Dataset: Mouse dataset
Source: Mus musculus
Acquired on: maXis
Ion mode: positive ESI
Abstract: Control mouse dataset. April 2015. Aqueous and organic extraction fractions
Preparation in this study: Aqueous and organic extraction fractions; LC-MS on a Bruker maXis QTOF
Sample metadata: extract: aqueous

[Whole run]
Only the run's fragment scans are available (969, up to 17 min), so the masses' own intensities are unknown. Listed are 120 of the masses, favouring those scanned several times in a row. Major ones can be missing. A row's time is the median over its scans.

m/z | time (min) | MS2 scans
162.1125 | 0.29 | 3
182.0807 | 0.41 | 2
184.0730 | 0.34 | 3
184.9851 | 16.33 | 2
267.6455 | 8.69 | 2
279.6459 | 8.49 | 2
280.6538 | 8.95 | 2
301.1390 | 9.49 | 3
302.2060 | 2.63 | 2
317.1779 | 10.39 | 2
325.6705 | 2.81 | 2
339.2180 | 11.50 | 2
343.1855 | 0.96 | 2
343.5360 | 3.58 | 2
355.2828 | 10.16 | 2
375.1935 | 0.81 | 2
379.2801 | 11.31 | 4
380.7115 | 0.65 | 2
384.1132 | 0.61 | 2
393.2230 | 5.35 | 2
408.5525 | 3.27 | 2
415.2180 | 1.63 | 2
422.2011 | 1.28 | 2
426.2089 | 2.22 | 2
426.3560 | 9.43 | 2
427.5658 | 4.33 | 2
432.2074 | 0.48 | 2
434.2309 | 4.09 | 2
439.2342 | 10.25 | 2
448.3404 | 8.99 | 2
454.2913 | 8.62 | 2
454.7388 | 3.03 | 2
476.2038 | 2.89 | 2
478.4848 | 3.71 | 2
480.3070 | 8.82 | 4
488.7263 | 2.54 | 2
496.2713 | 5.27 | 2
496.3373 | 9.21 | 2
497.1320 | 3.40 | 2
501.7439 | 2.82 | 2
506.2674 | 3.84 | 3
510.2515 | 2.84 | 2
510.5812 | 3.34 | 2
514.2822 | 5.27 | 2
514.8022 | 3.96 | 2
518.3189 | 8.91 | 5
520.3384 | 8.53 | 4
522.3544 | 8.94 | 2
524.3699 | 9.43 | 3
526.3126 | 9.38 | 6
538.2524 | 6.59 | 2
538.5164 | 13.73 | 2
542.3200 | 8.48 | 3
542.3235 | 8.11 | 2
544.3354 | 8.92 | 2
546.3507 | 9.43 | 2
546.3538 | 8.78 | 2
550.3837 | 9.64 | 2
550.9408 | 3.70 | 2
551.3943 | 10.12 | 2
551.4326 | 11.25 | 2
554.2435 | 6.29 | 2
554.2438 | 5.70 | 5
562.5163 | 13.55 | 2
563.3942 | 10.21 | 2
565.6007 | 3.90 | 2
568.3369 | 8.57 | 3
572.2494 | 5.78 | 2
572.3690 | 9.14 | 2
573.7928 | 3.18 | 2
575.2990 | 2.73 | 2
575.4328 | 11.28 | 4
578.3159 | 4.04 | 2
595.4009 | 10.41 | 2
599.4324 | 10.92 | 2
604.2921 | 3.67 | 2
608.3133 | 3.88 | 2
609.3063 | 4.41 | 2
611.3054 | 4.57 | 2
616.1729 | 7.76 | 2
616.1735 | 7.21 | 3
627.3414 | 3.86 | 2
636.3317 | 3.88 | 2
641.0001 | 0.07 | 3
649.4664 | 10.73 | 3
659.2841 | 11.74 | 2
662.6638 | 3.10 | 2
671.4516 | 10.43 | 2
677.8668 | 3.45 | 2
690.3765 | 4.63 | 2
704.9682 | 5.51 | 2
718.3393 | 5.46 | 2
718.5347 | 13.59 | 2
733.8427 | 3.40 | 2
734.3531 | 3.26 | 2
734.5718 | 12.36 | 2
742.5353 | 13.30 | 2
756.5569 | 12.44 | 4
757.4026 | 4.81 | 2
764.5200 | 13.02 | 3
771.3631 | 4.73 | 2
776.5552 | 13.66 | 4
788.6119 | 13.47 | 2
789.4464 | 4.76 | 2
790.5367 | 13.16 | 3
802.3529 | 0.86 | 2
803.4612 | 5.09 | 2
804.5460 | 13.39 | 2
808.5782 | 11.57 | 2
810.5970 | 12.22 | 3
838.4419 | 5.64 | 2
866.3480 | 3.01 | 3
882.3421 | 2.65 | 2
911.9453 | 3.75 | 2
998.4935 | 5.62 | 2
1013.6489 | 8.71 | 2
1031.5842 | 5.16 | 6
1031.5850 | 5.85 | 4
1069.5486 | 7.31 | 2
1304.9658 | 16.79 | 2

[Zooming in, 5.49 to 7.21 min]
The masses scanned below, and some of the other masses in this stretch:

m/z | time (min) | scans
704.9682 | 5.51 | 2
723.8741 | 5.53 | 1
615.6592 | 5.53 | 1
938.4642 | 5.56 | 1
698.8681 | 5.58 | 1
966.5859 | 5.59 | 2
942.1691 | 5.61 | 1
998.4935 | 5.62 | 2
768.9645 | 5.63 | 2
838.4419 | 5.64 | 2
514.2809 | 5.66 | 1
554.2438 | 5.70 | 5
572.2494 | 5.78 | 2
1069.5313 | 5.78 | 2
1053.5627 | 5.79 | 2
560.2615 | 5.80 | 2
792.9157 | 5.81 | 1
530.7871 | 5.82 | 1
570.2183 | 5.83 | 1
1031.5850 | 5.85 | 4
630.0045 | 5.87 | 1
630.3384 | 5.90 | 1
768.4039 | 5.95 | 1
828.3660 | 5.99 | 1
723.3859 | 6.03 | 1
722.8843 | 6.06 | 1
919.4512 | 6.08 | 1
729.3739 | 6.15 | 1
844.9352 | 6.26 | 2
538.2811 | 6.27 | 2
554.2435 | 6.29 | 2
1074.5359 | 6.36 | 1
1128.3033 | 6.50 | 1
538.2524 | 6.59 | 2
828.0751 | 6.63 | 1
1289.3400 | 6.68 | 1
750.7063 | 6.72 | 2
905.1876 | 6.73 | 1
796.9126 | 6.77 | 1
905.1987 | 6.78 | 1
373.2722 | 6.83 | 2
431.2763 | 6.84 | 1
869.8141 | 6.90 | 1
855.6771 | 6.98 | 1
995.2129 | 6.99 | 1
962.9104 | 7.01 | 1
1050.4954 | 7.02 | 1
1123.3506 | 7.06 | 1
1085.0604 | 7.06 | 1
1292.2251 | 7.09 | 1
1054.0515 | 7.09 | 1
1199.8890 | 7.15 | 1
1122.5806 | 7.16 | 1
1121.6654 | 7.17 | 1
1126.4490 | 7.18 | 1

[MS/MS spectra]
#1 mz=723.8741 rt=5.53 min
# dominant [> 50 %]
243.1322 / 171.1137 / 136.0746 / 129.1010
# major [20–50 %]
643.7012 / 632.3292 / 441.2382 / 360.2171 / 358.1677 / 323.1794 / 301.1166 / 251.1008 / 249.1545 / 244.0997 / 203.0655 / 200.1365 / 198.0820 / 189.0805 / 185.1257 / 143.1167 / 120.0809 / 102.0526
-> No annotation.

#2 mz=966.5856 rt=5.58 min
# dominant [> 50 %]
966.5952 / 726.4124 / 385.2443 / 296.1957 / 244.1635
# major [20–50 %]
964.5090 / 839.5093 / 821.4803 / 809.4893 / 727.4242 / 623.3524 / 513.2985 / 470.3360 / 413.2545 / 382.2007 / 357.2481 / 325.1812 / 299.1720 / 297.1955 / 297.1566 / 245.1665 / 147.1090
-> Unknown.

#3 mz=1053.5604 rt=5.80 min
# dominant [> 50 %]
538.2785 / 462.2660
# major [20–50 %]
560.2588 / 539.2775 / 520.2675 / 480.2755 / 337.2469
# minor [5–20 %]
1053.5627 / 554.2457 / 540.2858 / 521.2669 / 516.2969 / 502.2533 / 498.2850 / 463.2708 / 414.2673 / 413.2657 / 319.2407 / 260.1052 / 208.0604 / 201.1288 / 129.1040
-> Assigned product ions: 208.0604 C10H10NO4+, 201.1288 C11H21OS+. Composition C52H90N2NaO14S2+; not identified further. Some main peaks are unassigned, so the spectrum may be mixed.

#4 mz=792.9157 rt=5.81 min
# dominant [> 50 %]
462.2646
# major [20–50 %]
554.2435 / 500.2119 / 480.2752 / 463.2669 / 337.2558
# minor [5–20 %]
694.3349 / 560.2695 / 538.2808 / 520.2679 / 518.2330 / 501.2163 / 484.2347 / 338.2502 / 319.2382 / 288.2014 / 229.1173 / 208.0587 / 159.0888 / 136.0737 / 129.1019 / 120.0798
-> Unassigned.

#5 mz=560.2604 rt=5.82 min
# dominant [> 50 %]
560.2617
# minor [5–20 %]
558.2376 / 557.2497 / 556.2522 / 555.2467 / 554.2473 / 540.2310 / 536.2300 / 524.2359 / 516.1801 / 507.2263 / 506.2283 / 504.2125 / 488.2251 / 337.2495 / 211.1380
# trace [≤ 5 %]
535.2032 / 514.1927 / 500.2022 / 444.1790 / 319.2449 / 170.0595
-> Neutral losses: 2 H2O to 524.2359, 3 H2O to 506.2283.

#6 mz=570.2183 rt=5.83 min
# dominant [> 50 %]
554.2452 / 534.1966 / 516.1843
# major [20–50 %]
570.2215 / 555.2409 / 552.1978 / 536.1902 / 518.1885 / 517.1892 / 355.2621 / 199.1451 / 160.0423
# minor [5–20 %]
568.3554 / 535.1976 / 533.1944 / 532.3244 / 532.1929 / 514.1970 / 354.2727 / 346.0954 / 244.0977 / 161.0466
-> Neutral losses: 2 H2O to 534.1966, 3 H2O to 516.1843.

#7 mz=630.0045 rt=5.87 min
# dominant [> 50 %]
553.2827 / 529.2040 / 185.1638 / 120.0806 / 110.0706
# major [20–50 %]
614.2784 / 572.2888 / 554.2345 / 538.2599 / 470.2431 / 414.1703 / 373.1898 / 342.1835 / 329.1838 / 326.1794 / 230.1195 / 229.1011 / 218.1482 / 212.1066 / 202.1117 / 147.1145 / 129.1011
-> No annotation.

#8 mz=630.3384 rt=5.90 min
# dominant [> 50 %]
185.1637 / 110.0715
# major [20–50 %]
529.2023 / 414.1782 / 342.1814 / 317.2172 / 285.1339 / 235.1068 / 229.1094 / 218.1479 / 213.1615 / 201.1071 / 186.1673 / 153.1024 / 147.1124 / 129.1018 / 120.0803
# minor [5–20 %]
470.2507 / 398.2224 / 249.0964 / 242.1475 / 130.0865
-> Fragments with one fitting formula: 153.1024 C8H13N2O+, 130.0865 C6H12NO2+.

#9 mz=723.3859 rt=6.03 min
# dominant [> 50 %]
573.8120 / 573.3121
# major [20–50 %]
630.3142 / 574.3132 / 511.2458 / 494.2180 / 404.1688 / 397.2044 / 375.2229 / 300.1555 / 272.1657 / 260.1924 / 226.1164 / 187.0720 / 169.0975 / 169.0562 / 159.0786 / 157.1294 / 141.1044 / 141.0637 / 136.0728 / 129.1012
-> Fragments: 397.2044 C18H29N4O6+, 226.1164 C10H16N3O3+, 187.0720 C8H7N6+, 169.0975 C8H13N2O2+. Tentative composition C41H51N6O6+. (p = 0.52)

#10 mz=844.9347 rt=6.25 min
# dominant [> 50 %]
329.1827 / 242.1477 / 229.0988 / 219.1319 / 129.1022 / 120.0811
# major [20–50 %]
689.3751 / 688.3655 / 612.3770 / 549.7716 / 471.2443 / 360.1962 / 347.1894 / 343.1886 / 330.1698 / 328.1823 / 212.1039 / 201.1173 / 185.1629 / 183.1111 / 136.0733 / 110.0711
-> Unassigned.

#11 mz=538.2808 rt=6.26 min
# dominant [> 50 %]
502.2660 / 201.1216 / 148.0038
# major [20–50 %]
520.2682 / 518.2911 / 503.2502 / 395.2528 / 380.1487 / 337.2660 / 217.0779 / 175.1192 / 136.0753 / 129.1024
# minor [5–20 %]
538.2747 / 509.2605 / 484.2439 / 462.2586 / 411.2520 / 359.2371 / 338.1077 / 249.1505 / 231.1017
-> Neutral losses: H2O to 520.2682. Composition C26H45NNaO7S+; not identified further. This scan alone may not settle the call.

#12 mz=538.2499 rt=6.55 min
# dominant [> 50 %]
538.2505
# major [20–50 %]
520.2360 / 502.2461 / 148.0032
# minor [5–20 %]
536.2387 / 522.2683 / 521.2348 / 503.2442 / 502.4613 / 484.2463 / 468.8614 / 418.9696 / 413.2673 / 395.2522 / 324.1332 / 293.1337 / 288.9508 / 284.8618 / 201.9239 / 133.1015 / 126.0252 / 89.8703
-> Neutral losses: H2O to 520.2360. Fragments with one fitting formula: 133.1015 C10H13+.

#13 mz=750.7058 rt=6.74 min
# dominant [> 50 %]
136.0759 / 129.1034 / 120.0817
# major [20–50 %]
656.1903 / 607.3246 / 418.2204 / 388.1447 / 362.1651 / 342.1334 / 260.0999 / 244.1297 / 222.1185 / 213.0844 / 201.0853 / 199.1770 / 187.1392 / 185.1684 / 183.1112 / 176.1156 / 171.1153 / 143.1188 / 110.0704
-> Fragments with one fitting formula: 136.0759 C8H10NO+. Commonly read as 136.0759 (tyrosine immonium), though other structures fit.

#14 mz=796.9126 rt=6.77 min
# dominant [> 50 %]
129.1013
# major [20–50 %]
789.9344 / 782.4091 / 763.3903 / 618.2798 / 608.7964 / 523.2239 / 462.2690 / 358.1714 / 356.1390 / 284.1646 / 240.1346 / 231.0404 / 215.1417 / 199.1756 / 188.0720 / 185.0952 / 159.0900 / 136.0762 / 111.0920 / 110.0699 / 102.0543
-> Fragments with one fitting formula: 136.0762 C8H10NO+, 111.0920 C6H11N2+, 102.0543 C4H8NO2+. Commonly read as 136.0762 (tyrosine immonium), though other structures fit.

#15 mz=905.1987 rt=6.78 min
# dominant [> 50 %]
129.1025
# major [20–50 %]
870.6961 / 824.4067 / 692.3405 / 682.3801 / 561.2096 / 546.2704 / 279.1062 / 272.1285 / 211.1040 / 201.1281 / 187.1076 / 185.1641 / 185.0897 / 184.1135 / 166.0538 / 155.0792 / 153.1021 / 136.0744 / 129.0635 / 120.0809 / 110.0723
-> Fragments with one fitting formula: 153.1021 C8H13N2O+.

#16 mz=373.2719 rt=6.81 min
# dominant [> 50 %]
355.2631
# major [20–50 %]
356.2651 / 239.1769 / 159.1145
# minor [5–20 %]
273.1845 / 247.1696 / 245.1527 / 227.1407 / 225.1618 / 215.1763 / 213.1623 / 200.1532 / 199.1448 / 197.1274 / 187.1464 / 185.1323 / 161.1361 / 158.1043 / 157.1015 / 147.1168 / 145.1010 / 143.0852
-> Assigned product ions: 355.2631 C24H35O2+, 239.1769 C18H23+. cholic acid, CC(CCC(=O)O)C1CCC2C3C(O)CC4CC(O)CCC4(C)C3CC(O)C12C or a close isomer (C24H40O5, [M+H-2H2O]+). (p = 0.93).
Ranked candidates for C24H40O5 [M+H-2H2O]+: cholic acid, CC(CCC(=O)O)C1CCC2C3C(O)CC4CC(O)CCC4(C)C3CC(O)C12C, p=30%; 3alpha,12alpha,15alpha-Trihydroxy-5beta-cholan-24-oic Acid, CC(CCC(=O)O)C1CC(O)C2C3CCC4CC(O)CCC4(C)C3CC(O)C12C, p=5%; CC(CCC(=O)O)C1CC2C3C(O)CC4CC(O)CCC4(C)C3CC(O)C2(C)C1, p=5%; Cygnocholic acid, CC(CCC(=O)O)C1CC(O)C2C3C(O)CC4CC(O)CCC4(C)C3CCC12C, p=4%; CC(CCC(=O)O)C1CCC2C3CCC4(O)CC(O)CCC4(C)C3CC(O)C12C, p=4%; not listed, p=52%

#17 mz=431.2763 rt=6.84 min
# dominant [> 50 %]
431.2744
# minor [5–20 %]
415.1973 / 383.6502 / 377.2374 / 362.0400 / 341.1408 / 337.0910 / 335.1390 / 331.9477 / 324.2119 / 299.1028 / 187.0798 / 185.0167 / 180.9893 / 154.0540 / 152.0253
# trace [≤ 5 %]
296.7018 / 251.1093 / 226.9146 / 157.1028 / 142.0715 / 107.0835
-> Composition C24H40NaO5+; not identified further. This scan alone may not settle the call.

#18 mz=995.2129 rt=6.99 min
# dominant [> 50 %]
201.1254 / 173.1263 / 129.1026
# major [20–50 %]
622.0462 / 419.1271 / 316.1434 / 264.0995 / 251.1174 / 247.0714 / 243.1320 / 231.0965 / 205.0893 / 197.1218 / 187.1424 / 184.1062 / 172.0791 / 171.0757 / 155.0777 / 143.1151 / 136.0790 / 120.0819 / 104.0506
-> Unassigned.

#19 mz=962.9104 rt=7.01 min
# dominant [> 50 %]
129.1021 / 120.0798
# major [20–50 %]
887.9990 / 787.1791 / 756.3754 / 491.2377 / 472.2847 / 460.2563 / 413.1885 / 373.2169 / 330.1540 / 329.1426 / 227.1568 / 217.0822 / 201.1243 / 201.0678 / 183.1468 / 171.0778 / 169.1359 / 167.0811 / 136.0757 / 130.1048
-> Tentative composition C61H120NO6+. Some main peaks are unassigned, so the spectrum may be mixed.

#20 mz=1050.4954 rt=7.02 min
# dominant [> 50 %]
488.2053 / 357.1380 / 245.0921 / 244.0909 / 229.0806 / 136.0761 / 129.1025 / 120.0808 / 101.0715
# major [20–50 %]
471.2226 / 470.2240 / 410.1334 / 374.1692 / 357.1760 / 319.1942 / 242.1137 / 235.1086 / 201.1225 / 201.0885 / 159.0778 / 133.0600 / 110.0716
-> Fragments with one fitting formula: 136.0761 C8H10NO+, 101.0715 C4H9N2O+. Commonly read as 136.0761 (tyrosine immonium), though other structures fit.

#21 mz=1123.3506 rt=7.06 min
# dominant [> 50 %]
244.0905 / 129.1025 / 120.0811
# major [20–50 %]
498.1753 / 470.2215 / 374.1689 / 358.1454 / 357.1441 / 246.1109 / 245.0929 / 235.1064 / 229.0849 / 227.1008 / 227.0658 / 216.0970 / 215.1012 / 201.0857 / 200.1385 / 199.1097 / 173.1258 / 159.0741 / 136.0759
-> Fragments with one fitting formula: 136.0759 C8H10NO+. Commonly read as 136.0759 (tyrosine immonium), though other structures fit.

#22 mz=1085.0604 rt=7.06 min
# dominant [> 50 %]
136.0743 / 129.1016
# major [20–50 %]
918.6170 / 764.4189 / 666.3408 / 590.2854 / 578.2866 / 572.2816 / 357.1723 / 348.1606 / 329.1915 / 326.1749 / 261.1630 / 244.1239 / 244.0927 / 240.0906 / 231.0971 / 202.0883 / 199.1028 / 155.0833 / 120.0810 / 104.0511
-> Not annotated.

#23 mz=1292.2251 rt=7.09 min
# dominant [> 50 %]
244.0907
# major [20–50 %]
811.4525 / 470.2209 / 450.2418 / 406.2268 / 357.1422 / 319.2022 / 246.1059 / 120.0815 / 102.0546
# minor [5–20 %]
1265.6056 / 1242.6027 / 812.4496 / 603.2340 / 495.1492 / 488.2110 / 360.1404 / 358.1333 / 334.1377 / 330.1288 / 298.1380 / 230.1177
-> Fragments with one fitting formula: 102.0546 C4H8NO2+.

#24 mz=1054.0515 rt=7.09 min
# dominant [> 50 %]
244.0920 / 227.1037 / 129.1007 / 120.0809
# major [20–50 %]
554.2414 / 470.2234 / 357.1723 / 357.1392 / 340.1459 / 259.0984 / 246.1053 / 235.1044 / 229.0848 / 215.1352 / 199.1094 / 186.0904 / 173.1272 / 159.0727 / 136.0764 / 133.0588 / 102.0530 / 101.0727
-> Not annotated.

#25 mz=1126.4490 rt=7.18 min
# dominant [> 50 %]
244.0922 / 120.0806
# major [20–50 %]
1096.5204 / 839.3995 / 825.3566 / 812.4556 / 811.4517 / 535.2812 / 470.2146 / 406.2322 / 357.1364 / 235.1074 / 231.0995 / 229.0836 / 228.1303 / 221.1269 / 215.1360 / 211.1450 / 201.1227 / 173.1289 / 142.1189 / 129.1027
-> No annotation.

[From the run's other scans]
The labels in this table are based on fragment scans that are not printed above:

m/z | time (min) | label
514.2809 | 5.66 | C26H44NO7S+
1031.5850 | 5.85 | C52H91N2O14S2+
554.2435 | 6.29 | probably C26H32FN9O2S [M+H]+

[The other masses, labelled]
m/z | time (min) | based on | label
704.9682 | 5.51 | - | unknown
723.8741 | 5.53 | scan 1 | unknown
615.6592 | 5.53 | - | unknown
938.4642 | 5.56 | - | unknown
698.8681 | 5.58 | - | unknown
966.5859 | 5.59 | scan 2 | unknown
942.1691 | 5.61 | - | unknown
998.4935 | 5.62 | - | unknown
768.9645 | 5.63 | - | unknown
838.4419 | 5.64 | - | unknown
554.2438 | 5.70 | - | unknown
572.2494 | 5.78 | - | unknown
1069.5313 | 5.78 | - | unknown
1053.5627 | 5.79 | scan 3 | probably C52H90N2NaO14S2+ (the spectrum may be mixed)
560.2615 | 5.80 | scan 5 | unknown
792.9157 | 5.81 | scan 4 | unknown
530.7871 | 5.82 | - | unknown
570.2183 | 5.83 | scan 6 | unknown
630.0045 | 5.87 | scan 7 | unknown
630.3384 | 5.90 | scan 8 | unknown
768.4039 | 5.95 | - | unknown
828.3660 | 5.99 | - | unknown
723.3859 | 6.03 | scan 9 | tentatively C41H51N6O6+
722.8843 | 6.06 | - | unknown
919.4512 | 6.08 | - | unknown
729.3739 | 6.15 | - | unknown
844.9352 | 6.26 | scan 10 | unknown
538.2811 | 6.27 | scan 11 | probably C26H45NNaO7S+
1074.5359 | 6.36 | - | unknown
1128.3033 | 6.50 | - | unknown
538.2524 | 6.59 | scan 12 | unknown
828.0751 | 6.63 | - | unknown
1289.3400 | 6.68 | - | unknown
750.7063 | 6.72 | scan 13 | unknown
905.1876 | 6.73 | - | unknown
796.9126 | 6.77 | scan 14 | unknown
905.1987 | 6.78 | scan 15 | unknown
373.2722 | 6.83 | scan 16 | cholic acid or an isomer, C24H40O5 [M+H-2H2O]+
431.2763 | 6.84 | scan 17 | probably C24H40NaO5+
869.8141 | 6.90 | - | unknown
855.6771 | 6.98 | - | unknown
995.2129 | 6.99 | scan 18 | unknown
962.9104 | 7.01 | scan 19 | tentatively C61H120NO6+ (the spectrum may be mixed)
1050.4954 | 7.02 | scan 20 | unknown
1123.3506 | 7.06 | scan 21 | unknown
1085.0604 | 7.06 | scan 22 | unknown
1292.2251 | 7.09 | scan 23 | unknown
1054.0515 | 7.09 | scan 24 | unknown
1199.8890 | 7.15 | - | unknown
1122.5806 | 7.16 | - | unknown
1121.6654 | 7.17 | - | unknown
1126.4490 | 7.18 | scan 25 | unknown